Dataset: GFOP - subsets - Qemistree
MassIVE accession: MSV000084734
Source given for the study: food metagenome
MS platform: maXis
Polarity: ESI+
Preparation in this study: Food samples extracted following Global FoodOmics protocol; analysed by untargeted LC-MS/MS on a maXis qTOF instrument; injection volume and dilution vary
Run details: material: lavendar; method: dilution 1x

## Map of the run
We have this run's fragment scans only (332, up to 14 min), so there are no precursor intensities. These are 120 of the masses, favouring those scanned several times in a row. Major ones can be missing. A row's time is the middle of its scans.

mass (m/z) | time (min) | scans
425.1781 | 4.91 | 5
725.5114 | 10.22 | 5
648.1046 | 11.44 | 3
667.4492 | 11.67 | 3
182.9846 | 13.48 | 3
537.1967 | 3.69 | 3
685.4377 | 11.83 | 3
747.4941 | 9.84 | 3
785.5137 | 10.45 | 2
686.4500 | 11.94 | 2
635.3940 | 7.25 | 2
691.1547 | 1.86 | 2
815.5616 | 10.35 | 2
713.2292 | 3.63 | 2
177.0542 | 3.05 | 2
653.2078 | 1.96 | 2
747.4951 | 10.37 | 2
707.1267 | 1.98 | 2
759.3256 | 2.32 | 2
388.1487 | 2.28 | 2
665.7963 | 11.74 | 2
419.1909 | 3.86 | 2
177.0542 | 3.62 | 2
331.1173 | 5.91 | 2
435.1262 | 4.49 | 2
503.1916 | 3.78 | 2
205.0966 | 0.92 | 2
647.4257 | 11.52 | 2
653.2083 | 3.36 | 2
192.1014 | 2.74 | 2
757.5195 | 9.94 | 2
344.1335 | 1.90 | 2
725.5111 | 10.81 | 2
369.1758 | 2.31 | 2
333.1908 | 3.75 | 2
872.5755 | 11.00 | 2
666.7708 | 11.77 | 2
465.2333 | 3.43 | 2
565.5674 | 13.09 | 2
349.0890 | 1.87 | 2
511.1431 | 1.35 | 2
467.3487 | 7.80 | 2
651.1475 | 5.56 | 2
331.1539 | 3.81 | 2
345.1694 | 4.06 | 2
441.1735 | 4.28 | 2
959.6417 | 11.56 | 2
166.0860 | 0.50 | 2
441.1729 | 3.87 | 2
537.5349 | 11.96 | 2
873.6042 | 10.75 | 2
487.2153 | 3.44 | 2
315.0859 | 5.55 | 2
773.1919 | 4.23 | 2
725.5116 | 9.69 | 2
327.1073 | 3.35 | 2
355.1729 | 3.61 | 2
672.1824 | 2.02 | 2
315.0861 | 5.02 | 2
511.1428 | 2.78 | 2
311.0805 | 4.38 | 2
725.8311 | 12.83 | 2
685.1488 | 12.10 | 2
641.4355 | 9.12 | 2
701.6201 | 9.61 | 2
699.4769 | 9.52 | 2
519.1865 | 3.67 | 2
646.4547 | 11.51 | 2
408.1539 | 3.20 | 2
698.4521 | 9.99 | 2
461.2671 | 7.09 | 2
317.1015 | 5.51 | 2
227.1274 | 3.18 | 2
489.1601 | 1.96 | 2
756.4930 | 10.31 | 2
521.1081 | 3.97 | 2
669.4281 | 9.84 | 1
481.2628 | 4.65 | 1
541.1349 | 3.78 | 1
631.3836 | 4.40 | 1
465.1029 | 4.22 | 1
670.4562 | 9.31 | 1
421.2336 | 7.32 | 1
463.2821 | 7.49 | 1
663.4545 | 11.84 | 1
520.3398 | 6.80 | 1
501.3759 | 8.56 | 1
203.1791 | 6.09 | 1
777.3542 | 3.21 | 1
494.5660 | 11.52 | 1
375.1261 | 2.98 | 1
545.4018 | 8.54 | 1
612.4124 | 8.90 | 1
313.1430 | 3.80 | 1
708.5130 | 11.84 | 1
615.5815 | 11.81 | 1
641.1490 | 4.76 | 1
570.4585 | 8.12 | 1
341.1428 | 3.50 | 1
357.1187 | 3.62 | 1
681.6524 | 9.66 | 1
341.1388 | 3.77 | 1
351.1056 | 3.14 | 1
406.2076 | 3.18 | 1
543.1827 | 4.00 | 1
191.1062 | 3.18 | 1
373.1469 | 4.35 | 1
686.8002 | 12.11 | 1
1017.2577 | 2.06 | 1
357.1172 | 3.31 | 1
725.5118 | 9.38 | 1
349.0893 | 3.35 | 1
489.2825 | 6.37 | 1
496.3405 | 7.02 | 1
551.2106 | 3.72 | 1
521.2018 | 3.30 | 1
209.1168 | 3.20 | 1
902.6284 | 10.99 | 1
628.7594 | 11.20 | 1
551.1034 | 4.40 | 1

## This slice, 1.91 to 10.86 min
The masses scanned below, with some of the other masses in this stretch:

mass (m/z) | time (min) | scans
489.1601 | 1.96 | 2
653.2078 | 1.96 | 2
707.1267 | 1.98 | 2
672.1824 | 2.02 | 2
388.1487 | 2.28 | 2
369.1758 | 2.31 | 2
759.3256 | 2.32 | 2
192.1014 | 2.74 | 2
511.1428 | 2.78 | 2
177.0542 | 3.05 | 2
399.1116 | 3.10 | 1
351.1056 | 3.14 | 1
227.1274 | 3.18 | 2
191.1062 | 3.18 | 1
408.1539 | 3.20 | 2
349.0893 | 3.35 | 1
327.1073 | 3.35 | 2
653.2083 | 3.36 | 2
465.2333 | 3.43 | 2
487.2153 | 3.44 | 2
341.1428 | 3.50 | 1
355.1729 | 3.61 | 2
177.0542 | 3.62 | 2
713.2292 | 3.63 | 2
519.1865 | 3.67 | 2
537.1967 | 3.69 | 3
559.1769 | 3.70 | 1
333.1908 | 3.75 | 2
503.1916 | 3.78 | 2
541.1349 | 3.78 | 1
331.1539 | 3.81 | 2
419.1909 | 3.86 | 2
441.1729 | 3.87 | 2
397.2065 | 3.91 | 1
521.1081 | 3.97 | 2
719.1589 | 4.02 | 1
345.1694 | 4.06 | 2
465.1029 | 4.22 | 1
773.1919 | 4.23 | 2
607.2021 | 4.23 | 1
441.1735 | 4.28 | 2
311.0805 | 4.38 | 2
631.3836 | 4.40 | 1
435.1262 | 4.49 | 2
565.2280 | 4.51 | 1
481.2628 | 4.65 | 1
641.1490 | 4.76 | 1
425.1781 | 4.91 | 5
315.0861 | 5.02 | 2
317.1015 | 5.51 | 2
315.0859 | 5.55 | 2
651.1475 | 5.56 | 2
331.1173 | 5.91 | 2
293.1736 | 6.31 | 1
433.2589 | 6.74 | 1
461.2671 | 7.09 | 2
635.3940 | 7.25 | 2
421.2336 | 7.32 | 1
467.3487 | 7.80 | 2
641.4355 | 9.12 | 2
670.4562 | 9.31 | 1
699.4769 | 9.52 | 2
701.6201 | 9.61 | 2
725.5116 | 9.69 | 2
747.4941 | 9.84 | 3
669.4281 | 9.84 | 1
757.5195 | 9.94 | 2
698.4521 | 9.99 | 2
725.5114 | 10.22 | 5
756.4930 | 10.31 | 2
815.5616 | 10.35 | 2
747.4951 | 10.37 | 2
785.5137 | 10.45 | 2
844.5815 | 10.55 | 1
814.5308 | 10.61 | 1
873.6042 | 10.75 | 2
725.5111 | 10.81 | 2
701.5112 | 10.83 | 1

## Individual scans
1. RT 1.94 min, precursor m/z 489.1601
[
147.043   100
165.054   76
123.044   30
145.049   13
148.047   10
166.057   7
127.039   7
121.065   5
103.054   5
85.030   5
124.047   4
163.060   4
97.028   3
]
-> The ion is C21H29O13+.
Peak formulas, by exact mass: 103.054 C8H7+ | 121.065 C8H9O+ | 123.044 C7H7O2+ | 127.039 C6H7O3+ | 145.049 C6H9O4+ | 147.043 C9H7O2+ | 165.054 C9H9O3+

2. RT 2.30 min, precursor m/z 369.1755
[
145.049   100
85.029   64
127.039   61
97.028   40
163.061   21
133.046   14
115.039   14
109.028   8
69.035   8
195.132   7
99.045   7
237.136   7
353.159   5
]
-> C15H29O10+; most likely C15H28O10 as [M+H]+. No structure assigned.
Peak formulas, by exact mass: 85.029 C4H5O2+ | 97.028 C5H5O2+ | 109.028 C6H5O2+ | 115.039 C5H7O3+ | 127.039 C6H7O3+ | 145.049 C6H9O4+ | 163.061 C6H11O5+

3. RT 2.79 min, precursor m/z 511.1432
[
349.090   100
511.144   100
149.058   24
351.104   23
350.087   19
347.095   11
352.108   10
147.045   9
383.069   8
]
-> Ion formula probably C21H28NaO13+.
Peak formulas, by exact mass: 147.045 C9H7O2+ | 149.058 C9H9O2+ | 351.104 C15H20NaO8+ | 511.144 C21H28NaO13+ (precursor)

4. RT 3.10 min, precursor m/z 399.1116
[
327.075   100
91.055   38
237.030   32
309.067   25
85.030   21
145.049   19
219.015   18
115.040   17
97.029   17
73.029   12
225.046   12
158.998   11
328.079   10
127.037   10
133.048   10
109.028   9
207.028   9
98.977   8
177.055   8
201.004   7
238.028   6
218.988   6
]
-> By mass alone: 115.040 C5H7O3+, 97.029 C5H5O2+, 91.055 C7H7+, 73.029 C3H5O2+. Commonly read as 91.055 (benzyl or tropylium), though other structures fit.

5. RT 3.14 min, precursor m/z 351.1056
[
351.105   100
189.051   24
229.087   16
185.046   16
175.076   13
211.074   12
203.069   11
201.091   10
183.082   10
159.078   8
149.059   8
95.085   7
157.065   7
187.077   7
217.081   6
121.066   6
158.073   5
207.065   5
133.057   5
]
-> Precursor loses C6H10O5 to 189.051. By mass alone: 121.066 C8H9O+, 95.085 C7H11+.

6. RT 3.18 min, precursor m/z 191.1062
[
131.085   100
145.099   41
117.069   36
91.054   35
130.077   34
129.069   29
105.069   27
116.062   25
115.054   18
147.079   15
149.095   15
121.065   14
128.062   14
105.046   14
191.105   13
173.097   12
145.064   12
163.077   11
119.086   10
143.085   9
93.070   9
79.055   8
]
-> The ion is C12H15O2+.
Peak formulas, by exact mass: 79.055 C6H7+ | 91.054 C7H7+ | 93.070 C7H9+ (C5H6O2 lost) | 105.069 C8H9+ (C4H6O2 lost) | 115.054 C9H7+ (C3H8O2 lost) | 116.062 C9H8+• | 117.069 C9H9+ (C3H6O2 lost) | 121.065 C8H9O+ (C4H6O lost) | 128.062 C10H8+• | 129.069 C10H9+ (C2H6O2 lost) | 130.077 C10H10+• | 131.085 C10H11+ (C2H4O2 lost) | 143.085 C11H11+ (CH4O2 lost) | 145.064 C10H9O+ (C2H6O lost) | 149.095 C10H13O+ (C2H2O lost) | 173.097 C12H13O+ (H2O lost) | 191.105 C12H15O2+ (precursor)

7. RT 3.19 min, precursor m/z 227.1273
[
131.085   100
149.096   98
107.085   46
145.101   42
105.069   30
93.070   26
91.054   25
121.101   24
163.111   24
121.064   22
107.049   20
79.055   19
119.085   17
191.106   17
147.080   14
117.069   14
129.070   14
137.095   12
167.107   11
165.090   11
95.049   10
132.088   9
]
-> 12-hydroxyjasmonic acid, C12H18O4, [M+H]+, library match (level 2). SMILES C(C=CCCO)C1C(=O)CCC1CC(=O)O.
Peak formulas, by exact mass: 79.055 C6H7+ | 91.054 C7H7+ | 93.070 C7H9+ | 95.049 C6H7O+ | 105.069 C8H9+ | 107.049 C7H7O+ | 107.085 C8H11+ | 117.069 C9H9+ | 119.085 C9H11+ | 121.064 C8H9O+ | 121.101 C9H13+ | 129.070 C10H9+ | 131.085 C10H11+ | 137.095 C9H13O+ (C3H6O3 lost) | 145.101 C11H13+ | 147.080 C10H11O+ | 149.096 C10H13O+ (C2H6O3 lost) | 163.111 C11H15O+ (CH2O2 + H2O lost) | 165.090 C10H13O2+ (C2H6O2 lost) | 167.107 C10H15O2+ (C2H4O2 lost) | 191.106 C12H15O2+ (2 H2O lost)

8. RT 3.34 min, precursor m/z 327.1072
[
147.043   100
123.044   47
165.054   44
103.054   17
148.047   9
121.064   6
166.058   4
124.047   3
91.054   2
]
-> Formula C15H18O8, ion [M+H]+. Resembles 3-[2-[(2S,3R,4S,5S,6R)-3,4,5-trihydroxy-6-(hydroxymethyl)oxan-2-yl]oxyphenyl]prop-2-enoic acid (O=C(O)C=Cc1ccccc1OC1OC(CO)C(O)C(O)C1O) but not peak for peak; possibly an isomer. The isomer 3-[4-[(2S,3R,4S,5S,6R)-3,4,5-trihydroxy-6-(hydroxymethyl)oxan-2-yl]oxyphenyl]prop-2-enoic acid (O=C(O)C=Cc1ccc(OC2OC(CO)C(O)C(O)C2O)cc1) fits about as well.
Peak formulas, by exact mass: 91.054 C7H7+ | 103.054 C8H7+ | 121.064 C8H9O+ | 123.044 C7H7O2+ | 147.043 C9H7O2+ | 165.054 C9H9O3+

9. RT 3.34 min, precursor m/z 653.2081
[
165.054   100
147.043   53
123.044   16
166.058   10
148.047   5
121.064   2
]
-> Appears at about the same time as scan 8, and the two masses fit one molecule, C15H18O8, as [M+H]+ there and [2M+H]+ here. So this ion is probably C30H37O16+.
Peak formulas, by exact mass: 123.044 C7H7O2+ | 147.043 C9H7O2+ | 165.054 C9H9O3+

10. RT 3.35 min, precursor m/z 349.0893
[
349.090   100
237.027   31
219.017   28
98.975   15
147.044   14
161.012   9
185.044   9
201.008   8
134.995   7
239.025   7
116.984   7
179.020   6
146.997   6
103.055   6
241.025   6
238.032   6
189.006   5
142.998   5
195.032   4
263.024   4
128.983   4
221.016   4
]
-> Appears at about the same time as scan 8, and the two masses fit one molecule, C15H18O8, as [M+H]+ there and [M+Na]+ here. The ion is then C15H18NaO8+.

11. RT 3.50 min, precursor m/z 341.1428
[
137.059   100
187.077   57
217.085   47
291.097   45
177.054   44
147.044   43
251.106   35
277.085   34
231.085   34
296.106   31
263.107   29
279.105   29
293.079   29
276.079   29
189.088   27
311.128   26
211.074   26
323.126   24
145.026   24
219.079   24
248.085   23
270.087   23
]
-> No annotation.

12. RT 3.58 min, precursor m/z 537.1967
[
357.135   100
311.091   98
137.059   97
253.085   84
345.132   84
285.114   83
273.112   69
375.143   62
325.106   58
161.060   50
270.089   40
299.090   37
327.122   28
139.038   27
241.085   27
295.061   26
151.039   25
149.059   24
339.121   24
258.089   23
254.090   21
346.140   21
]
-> C26H33O12+; most likely C26H32O12 as [M+H]+. No structure assigned.
Possible structures (probability): COc1cc(C2Oc3c(OC)cc(C(=O)CCO)cc3C2CO)ccc1OC1OC(CO)C(O)C(O)C1O as [M+H]+ (in silico), p=0.05 | COc1cc(C2Oc3c(OC)cc(C(O)C(O)COC4OC(CO)C(O)C(O)C4O)cc3C2CO)ccc1O as [M+H-H2O]+, p=0.05 | COc1cc(C2Oc3c(OC)cc(C(=O)CCOC4OC(CO)C(O)C(O)C4O)cc3C2CO)ccc1O as [M+H]+ (in silico), p=0.03 | not listed, p=0.87
Peak formulas, by exact mass: 137.059 C8H9O2+ | 139.038 C7H7O3+ | 149.059 C9H9O2+ | 151.039 C8H7O3+ | 161.060 C10H9O2+ | 241.085 C15H13O3+ | 253.085 C16H13O3+ | 258.089 C15H14O4+• | 270.089 C16H14O4+• | 273.112 C16H17O4+ | 295.061 C17H11O5+ | 299.090 C17H15O5+ | 311.091 C18H15O5+ | 325.106 C19H17O5+ | 327.122 C19H19O5+ | 339.121 C20H19O5+ | 345.132 C19H21O6+ | 346.140 C19H22O6+• | 357.135 C20H21O6+ | 375.143 C20H23O7+

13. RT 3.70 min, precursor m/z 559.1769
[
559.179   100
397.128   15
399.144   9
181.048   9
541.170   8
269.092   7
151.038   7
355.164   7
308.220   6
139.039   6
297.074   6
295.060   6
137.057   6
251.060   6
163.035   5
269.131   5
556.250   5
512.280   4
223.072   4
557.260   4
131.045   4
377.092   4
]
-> Appears at about the same time as scan 12, and together they fit one molecule, C26H32O12, as [M+H]+ there and [M+Na]+ here. So this ion is probably C26H32NaO12+.
Peak formulas, by exact mass: 137.057 C6H10NaO2+ | 139.039 C7H7O3+ | 151.038 C8H7O3+ | 163.035 C7H8NaO3+ | 181.048 C9H9O4+ | 223.072 C13H12NaO2+ | 269.092 C18H14NaO+ | 295.060 C17H11O5+ | 355.164 C23H24NaO2+ | 399.144 C22H23O7+ | 541.170 C26H30NaO11+ (H2O lost) | 559.179 C26H32NaO12+ (precursor)

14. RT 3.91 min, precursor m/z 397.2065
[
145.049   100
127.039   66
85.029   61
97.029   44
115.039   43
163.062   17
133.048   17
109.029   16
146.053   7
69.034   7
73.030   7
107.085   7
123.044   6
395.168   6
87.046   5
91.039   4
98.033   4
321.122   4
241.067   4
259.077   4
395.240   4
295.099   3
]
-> Tentatively hexyl 6-O-pentopyranosylhexopyranoside, CCCCCCOC1OC(COC2OCC(O)C(O)C2O)C(O)C(O)C1O or a related isomer (C17H32O10, [M+H]+). Class: Fatty Acyls.
Possible structures for C17H32O10 [M+H]+ (probability): hexyl 6-O-pentopyranosylhexopyranoside, CCCCCCOC1OC(COC2OCC(O)C(O)C2O)C(O)C(O)C1O, p=0.40 | 1-Hexanol arabinosylglucoside, CCCCCCOC1OC(COC2OC(CO)C(O)C2O)C(O)C(O)C1O, p=0.08 | not listed, p=0.52
Peak formulas, by exact mass: 69.034 C4H5O+ | 85.029 C4H5O2+ | 91.039 C3H7O3+ | 97.029 C5H5O2+ | 107.085 C8H11+ | 109.029 C6H5O2+ | 115.039 C5H7O3+ | 123.044 C7H7O2+ | 127.039 C6H7O3+ | 133.048 C5H9O4+ | 145.049 C6H9O4+

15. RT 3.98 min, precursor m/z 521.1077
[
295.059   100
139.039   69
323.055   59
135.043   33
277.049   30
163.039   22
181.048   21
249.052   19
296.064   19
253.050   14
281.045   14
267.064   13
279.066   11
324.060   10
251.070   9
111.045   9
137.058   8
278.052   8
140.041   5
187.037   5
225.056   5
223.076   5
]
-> C27H21O11+; most likely C27H20O11 as [M+H]+. No structure assigned.
Possible structures for C27H22O12 [M+H-H2O]+ (probability): Lithospermic acid, O=C(C=Cc1ccc(O)c2c1C(C(=O)O)C(c1ccc(O)c(O)c1)O2)OC(Cc1ccc(O)c(O)c1)C(=O)O, p=0.09 | O=C(O)C=Cc1ccc(O)c2c1C(C(=O)OC(Cc1ccc(O)c(O)c1)C(=O)O)C(c1ccc(O)c(O)c1)O2, p=0.08 | not listed, p=0.83
Peak formulas, by exact mass: 135.043 C8H7O2+ | 139.039 C7H7O3+ | 163.039 C9H7O3+ | 181.048 C9H9O4+ | 223.076 C15H11O2+ | 251.070 C16H11O3+ | 253.050 C15H9O4+ | 267.064 C16H11O4+ | 277.049 C17H9O4+ | 279.066 C17H11O4+ | 281.045 C16H9O5+ | 295.059 C17H11O5+ | 323.055 C18H11O6+

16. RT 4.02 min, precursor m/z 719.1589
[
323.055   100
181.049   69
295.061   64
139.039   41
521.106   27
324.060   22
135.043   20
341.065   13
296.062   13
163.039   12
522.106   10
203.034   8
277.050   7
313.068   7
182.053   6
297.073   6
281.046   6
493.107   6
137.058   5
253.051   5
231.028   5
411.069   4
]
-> Level 2: Salvianolic acid B | C36H30O16 | [M+H]+ | Oc1cc(CC(OC(=O)C=Cc2ccc(O)c3c2C(C(=O)OC(Cc2ccc(O)c(O)c2)C(=O)O)C(c2ccc(O)c(O)c2)O3)C(=O)O)ccc1O.
Peak formulas, by exact mass: 135.043 C8H7O2+ | 139.039 C7H7O3+ | 163.039 C9H7O3+ caffeoyl acylium | 181.049 C9H9O4+ | 203.034 C11H7O4+ | 231.028 C12H7O5+ | 253.051 C15H9O4+ | 277.050 C17H9O4+ | 295.061 C17H11O5+ | 313.068 C17H13O6+ | 323.055 C18H11O6+ | 341.065 C18H13O7+ | 411.069 C21H15O9+ | 521.106 C27H21O11+

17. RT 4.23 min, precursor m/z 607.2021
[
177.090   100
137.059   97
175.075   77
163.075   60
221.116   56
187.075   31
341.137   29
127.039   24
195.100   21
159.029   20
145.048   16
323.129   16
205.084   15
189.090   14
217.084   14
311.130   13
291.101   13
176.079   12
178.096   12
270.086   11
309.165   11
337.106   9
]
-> Ion formula probably C29H35O14+.
Peak formulas, by exact mass: 127.039 C6H7O3+ | 137.059 C8H9O2+ | 145.048 C6H9O4+ | 159.029 C6H7O5+ | 163.075 C10H11O2+ | 175.075 C11H11O2+ | 177.090 C11H13O2+ | 187.075 C12H11O2+ | 189.090 C12H13O2+ | 195.100 C11H15O3+ | 205.084 C12H13O3+ | 217.084 C13H13O3+ | 221.116 C13H17O3+ | 291.101 C19H15O3+ | 309.165 C24H21+ | 323.129 C20H19O4+ | 337.106 C20H17O5+ | 341.137 C20H21O5+

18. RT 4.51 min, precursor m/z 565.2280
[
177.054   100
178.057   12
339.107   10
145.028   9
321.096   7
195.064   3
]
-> C28H37O12+; most likely C28H36O12 as [M+H]+. No structure assigned.
Possible structures for C28H36O12 [M+H]+ (probability): COc1cc(C=CC(=O)OCC2OC(OCCC=CCC3C(=O)CCC3CC(=O)O)C(O)C(O)C2O)ccc1O, p=0.48 | not listed, p=0.52
Peak formulas, by exact mass: 145.028 C9H5O2+ | 177.054 C10H9O3+ | 321.096 C16H17O7+ | 339.107 C16H19O8+

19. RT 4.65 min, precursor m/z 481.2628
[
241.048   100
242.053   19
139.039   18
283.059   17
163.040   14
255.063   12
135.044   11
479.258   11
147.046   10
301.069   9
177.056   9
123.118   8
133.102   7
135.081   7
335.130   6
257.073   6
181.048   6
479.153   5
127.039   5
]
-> By mass alone: 135.081 C9H11O+, 133.102 C10H13+.

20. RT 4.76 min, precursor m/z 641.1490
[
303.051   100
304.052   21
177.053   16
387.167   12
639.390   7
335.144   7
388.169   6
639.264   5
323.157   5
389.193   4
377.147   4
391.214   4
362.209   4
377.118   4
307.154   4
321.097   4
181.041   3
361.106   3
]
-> C31H29O15+; most likely C31H28O15 as [M+H]+. No structure assigned.
Possible structures (probability): COc1ccc(C=CC(=O)OCC2OC(Oc3cc4oc(-c5ccc(O)c(O)c5)cc(=O)c4c(O)c3O)C(O)C(O)C2O)cc1O as [M+H]+ (in silico), p=0.12 | Delphinidin 3-feruloylglucoside, COc1cc(C=CC(=O)OCC2OC(Oc3cc4c(O)cc(O)cc4[o+]c3-c3cc(O)c(O)c(O)c3)C(O)C(O)C2O)ccc1O as [M]+, p=0.05 | COc1ccc(C=CC(=O)OCC2OC(Oc3cc(O)c4c(=O)c(O)c(-c5ccc(O)c(O)c5)oc4c3)C(O)C(O)C2O)cc1O as [M+H]+ (in silico), p=0.03 | not listed, p=0.80
Peak formulas, by exact mass: 177.053 C10H9O3+ | 303.051 C15H11O7+ | 335.144 C25H19O+

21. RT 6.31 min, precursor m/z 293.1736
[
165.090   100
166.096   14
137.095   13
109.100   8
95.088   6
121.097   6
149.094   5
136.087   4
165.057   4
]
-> C17H25O4+; most likely C17H24O4 as [M+H]+. No structure assigned.
Possible structures for C17H24O4 [M+H]+ (probability): CC(=O)OCCC1(C)CCc2c(C)c(O)c(C)c(C)c2O1, p=0.21 | Cc1c(C)c2c(c(C)c1O)CCC(C)(CCCC(=O)O)O2 (in silico), p=0.06 | not listed, p=0.73
Peak formulas, by exact mass: 109.100 C8H13+ | 137.095 C9H13O+ | 165.090 C10H13O2+

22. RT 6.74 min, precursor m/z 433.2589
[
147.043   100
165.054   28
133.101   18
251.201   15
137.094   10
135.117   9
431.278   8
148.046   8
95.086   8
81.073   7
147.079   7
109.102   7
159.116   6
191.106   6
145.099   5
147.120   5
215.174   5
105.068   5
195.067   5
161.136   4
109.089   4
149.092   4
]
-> C25H37O6+; most likely C25H36O6 as [M+H]+. No structure assigned.
Peak formulas, by exact mass: 95.086 C7H11+ | 133.101 C10H13+ | 135.117 C10H15+ | 147.043 C9H7O2+ | 147.079 C10H11O+ | 159.116 C12H15+ | 165.054 C9H9O3+ | 191.106 C12H15O2+ | 251.201 C16H27O2+

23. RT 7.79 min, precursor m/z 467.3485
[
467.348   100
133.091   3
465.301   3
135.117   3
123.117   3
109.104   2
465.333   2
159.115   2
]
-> Ion formula probably C26H52KO4+. This ion alone may not settle the call.

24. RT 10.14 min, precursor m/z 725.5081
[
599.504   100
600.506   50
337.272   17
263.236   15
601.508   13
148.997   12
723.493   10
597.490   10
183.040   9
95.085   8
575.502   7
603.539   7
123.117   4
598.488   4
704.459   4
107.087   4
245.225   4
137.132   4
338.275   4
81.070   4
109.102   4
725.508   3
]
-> C41H74O8P+; most likely C41H73O8P as [M+H]+. No structure assigned.
Peak formulas, by exact mass: 95.085 C7H11+ | 123.117 C9H15+ | 137.132 C10H17+ | 245.225 C18H29+ | 263.236 C18H31O+ | 337.272 C21H37O3+ | 575.502 C37H67O4+ | 597.490 C39H65O4+ | 599.504 C39H67O4+ | 725.508 C41H74O8P+ (precursor)

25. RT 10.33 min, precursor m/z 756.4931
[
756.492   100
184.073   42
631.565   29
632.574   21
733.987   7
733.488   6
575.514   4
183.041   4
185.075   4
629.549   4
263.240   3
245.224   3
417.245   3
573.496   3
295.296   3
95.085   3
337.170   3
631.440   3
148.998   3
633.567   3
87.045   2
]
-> By mass alone: 95.085 C7H11+, 87.045 C4H7O2+.

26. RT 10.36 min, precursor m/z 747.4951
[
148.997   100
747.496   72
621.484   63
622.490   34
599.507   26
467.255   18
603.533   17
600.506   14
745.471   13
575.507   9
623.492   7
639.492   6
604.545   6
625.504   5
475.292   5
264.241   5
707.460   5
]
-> C41H73NaO8P+; most likely C41H73O8P as [M+Na]+. No structure assigned.
Peak formulas, by exact mass: 148.997 C2H7NaO4P+ | 475.292 C26H45NaO4P+ | 599.507 C39H67O4+ | 639.492 C39H68NaO5+ | 747.496 C41H73NaO8P+ (precursor)

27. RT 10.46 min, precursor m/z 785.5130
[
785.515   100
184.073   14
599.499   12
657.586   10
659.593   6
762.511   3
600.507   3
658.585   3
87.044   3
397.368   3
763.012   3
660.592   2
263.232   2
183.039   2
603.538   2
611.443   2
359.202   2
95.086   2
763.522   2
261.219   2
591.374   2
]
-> By mass alone: 95.086 C7H11+, 87.044 C4H7O2+.

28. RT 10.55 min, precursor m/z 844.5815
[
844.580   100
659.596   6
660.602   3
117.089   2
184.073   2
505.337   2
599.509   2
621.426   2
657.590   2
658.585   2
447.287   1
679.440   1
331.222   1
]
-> Ion formula probably C47H84NNaO8P+.
Peak formulas, by exact mass: 331.222 C19H32NaO3+ | 599.509 C34H73NaO4P+ | 844.580 C47H84NNaO8P+ (precursor)

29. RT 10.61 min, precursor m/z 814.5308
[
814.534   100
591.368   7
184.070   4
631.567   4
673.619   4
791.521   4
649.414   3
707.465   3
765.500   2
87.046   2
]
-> Ion formula probably C47H77NO8P+. This scan alone may not settle the call.

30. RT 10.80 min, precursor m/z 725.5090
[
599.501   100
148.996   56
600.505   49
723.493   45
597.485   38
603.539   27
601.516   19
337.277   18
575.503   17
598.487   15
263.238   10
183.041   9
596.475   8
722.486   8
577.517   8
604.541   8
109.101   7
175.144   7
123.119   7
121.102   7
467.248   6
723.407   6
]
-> C41H74O8P+; most likely C41H73O8P as [M+H]+. No structure assigned. Class: Glycerophospholipids.
Peak formulas, by exact mass: 109.101 C8H13+ | 121.102 C9H13+ | 183.041 C5H12O5P+ | 263.238 C18H31O+ | 575.503 C37H67O4+ | 577.517 C37H69O4+ | 599.501 C39H67O4+ | 601.516 C39H69O4+

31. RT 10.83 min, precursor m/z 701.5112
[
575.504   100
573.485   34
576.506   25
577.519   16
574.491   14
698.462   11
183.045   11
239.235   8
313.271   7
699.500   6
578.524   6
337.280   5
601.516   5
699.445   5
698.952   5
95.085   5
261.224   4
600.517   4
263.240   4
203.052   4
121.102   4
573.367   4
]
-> Tentatively 1-palmitoyl-2-linoleoyl-glycero-3-phosphoethanol, CCCCCC=CCC=CCCCCCCCC(=O)OC(COC(=O)CCCCCCCCCCCCCCC)COP(=O)(O)OCC or a related isomer (C39H73O8P, [M+H]+).
Peak formulas, by exact mass: 95.085 C7H11+ | 239.235 C16H31O+ | 573.485 C37H65O4+ | 575.504 C37H67O4+ | 577.519 C37H69O4+ | 601.516 C39H69O4+

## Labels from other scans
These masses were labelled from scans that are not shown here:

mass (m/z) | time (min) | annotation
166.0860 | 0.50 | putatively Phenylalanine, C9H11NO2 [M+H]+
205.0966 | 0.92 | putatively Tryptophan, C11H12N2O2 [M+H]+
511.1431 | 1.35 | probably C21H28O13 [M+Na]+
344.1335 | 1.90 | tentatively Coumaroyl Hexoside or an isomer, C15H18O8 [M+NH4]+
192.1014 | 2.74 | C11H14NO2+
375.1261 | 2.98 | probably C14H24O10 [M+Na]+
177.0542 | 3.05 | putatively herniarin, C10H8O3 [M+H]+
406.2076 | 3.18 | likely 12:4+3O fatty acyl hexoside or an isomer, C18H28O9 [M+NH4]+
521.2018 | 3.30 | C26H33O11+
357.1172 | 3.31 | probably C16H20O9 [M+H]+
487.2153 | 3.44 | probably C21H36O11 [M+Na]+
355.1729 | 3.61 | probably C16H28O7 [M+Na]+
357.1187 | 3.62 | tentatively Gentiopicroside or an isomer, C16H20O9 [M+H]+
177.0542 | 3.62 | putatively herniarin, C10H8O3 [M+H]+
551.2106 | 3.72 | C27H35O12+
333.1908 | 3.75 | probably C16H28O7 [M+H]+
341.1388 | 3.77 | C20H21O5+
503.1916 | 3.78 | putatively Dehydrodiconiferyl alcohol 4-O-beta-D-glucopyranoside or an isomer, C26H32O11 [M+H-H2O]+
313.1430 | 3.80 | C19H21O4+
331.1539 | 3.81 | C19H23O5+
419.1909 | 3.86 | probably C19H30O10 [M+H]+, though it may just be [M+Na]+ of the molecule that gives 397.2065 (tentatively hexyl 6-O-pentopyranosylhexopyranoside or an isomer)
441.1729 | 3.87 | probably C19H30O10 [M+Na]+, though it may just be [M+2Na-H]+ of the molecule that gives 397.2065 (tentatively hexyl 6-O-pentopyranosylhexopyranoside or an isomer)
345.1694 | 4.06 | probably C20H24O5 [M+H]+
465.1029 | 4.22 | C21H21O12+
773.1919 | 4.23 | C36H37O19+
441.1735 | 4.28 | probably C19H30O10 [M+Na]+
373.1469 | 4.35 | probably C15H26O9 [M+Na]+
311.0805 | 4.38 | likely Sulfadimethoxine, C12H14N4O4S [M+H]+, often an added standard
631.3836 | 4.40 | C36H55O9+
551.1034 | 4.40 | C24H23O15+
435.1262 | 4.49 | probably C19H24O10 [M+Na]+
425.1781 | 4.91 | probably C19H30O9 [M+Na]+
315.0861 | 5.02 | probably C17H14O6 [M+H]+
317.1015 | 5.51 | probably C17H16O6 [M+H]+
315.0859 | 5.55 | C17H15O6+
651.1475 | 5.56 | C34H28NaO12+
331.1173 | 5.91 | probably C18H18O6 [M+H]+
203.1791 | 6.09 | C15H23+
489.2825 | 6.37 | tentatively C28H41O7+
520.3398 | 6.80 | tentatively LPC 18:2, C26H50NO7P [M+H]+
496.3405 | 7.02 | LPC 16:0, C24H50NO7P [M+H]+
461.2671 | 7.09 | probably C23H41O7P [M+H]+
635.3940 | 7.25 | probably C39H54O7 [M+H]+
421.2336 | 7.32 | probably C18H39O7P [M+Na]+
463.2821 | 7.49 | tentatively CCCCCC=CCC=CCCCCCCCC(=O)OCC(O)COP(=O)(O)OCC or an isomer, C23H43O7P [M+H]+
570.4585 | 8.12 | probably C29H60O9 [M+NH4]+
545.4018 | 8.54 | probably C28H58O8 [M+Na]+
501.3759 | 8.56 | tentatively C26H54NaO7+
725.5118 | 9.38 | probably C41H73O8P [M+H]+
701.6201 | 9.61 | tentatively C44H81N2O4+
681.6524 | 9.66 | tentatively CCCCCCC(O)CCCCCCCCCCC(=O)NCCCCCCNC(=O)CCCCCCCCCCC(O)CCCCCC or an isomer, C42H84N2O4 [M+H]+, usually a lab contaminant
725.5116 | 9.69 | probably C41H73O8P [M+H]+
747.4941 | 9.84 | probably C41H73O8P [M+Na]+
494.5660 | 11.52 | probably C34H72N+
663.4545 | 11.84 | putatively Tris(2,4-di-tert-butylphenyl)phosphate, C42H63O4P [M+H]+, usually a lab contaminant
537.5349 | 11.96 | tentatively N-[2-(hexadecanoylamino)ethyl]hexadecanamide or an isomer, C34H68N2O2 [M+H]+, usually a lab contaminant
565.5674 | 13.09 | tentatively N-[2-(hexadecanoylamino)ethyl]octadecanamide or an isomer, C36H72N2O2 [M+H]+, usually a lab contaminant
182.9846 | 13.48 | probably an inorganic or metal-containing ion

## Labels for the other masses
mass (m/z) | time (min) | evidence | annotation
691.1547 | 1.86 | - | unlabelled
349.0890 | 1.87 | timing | probably [M+Na]+ of the molecule that gives 344.1335 (tentatively Coumaroyl Hexoside or an isomer)
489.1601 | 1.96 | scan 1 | C21H29O13+
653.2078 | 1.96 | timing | probably [2M+H]+ of the molecule that gives 344.1335 (tentatively Coumaroyl Hexoside or an isomer)
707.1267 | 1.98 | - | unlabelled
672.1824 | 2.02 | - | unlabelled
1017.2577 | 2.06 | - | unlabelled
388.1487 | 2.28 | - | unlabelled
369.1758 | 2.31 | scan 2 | probably C15H28O10 [M+H]+
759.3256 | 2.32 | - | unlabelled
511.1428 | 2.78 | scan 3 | tentatively C21H28NaO13+
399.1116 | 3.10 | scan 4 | unlabelled
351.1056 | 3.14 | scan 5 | unlabelled
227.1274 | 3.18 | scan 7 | putatively 12-hydroxyjasmonic acid, C12H18O4 [M+H]+
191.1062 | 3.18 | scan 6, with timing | probably [M+H-2H2O]+ of the molecule that gives 227.1274 (putatively 12-hydroxyjasmonic acid)
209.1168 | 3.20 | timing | probably [M+H-H2O]+ of the molecule that gives 227.1274 (putatively 12-hydroxyjasmonic acid)
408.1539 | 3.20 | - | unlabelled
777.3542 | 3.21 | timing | probably [2M+H]+ of the molecule that gives 406.2076 (likely 12:4+3O fatty acyl hexoside or an isomer)
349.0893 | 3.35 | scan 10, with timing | probably [M+Na]+ of the molecule that gives 327.1073 (C15H18O8)
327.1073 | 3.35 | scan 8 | tentatively 3-[2-[(2S,3R,4S,5S,6R)-3,4,5-trihydroxy-6-(hydroxymethyl)oxan-2-yl]oxyphenyl]prop-2-enoic acid or an isomer, C15H18O8 [M+H]+
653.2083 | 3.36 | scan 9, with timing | probably [2M+H]+ of the molecule that gives 327.1073 (C15H18O8)
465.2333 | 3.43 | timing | probably [M+H]+ of the molecule that gives 487.2153 (C21H36O11)
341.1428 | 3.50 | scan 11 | unlabelled
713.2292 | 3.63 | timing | probably [2M+H]+ of the molecule that gives 357.1187 (tentatively Gentiopicroside or an isomer)
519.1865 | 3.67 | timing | probably [M+H-H2O]+ of the molecule that gives 537.1967 (C26H32O12)
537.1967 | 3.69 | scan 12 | probably C26H32O12 [M+H]+
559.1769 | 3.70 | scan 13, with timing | probably [M+Na]+ of the molecule that gives 537.1967 (C26H32O12)
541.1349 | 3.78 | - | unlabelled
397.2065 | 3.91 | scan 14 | tentatively hexyl 6-O-pentopyranosylhexopyranoside or an isomer, C17H32O10 [M+H]+
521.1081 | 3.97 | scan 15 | probably C27H20O11 [M+H]+
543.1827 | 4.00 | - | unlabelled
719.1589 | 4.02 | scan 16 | putatively Salvianolic acid B, C36H30O16 [M+H]+
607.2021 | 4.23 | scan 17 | tentatively C29H35O14+
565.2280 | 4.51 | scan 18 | probably C28H36O12 [M+H]+
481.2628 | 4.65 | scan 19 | unlabelled
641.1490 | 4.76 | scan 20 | probably C31H28O15 [M+H]+
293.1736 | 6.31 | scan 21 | probably C17H24O4 [M+H]+
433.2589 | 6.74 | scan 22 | probably C25H36O6 [M+H]+
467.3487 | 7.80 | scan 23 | tentatively C26H52KO4+
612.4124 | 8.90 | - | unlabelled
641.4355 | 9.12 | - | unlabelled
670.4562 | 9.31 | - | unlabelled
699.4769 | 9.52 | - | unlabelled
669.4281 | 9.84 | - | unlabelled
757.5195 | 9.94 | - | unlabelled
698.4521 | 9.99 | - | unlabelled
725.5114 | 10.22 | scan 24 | probably C41H73O8P [M+H]+
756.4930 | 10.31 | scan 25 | unlabelled
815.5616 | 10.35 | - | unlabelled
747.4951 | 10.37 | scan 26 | probably C41H73O8P [M+Na]+
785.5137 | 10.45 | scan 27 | unlabelled
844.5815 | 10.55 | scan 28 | tentatively C47H84NNaO8P+
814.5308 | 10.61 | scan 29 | tentatively C47H77NO8P+
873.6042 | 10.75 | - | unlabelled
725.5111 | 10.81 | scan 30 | probably C41H73O8P [M+H]+
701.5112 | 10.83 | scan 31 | tentatively 1-palmitoyl-2-linoleoyl-glycero-3-phosphoethanol or an isomer, C39H73O8P [M+H]+
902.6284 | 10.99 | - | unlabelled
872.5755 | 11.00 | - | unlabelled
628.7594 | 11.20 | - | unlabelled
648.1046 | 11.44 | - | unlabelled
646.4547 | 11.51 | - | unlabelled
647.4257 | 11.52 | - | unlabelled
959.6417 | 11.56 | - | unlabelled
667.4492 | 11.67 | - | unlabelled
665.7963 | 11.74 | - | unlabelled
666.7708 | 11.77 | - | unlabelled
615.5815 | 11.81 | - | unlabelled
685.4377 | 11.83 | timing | probably [M+Na]+ of the molecule that gives 663.4545 (putatively Tris(2,4-di-tert-butylphenyl)phosphate), usually a lab contaminant
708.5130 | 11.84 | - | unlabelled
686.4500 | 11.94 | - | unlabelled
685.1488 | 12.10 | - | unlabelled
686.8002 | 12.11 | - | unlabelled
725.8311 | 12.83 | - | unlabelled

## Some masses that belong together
- At 1.90 min, 3 masses probably come from one molecule, tentatively Coumaroyl Hexoside or an isomer (C15H18O8): 344.1335 [M+NH4]+, 349.0890 [M+Na]+ and 653.2078 [2M+H]+.
- At 3.18 min, 2 masses probably come from one molecule, likely 12:4+3O fatty acyl hexoside or an isomer (C18H28O9): 406.2076 [M+NH4]+ and 777.3542 [2M+H]+.
- At 3.18 min, 3 masses probably come from one molecule, putatively 12-hydroxyjasmonic acid (C12H18O4): 227.1274 [M+H]+, 209.1168 [M+H-H2O]+ and 191.1062 [M+H-2H2O]+.
- At 3.35 min, 3 masses probably come from one molecule, tentatively 3-[2-[(2S,3R,4S,5S,6R)-3,4,5-trihydroxy-6-(hydroxymethyl)oxan-2-yl]oxyphenyl]prop-2-enoic acid or an isomer (C15H18O8): 327.1073 [M+H]+, 349.0893 [M+Na]+ and 653.2083 [2M+H]+.
- At 3.44 min, 2 masses probably come from one molecule, C21H36O11: 487.2153 [M+Na]+ and 465.2333 [M+H]+.
- At 3.62 min, 2 masses probably come from one molecule, tentatively Gentiopicroside or an isomer (C16H20O9): 357.1187 [M+H]+ and 713.2292 [2M+H]+.
- At 3.69 min, 3 masses probably come from one molecule, C26H32O12: 537.1967 [M+H]+, 559.1769 [M+Na]+ and 519.1865 [M+H-H2O]+.
- At 11.84 min, 2 masses probably come from one molecule, putatively Tris(2,4-di-tert-butylphenyl)phosphate (C42H63O4P), usually a lab contaminant: 663.4545 [M+H]+ and 685.4377 [M+Na]+.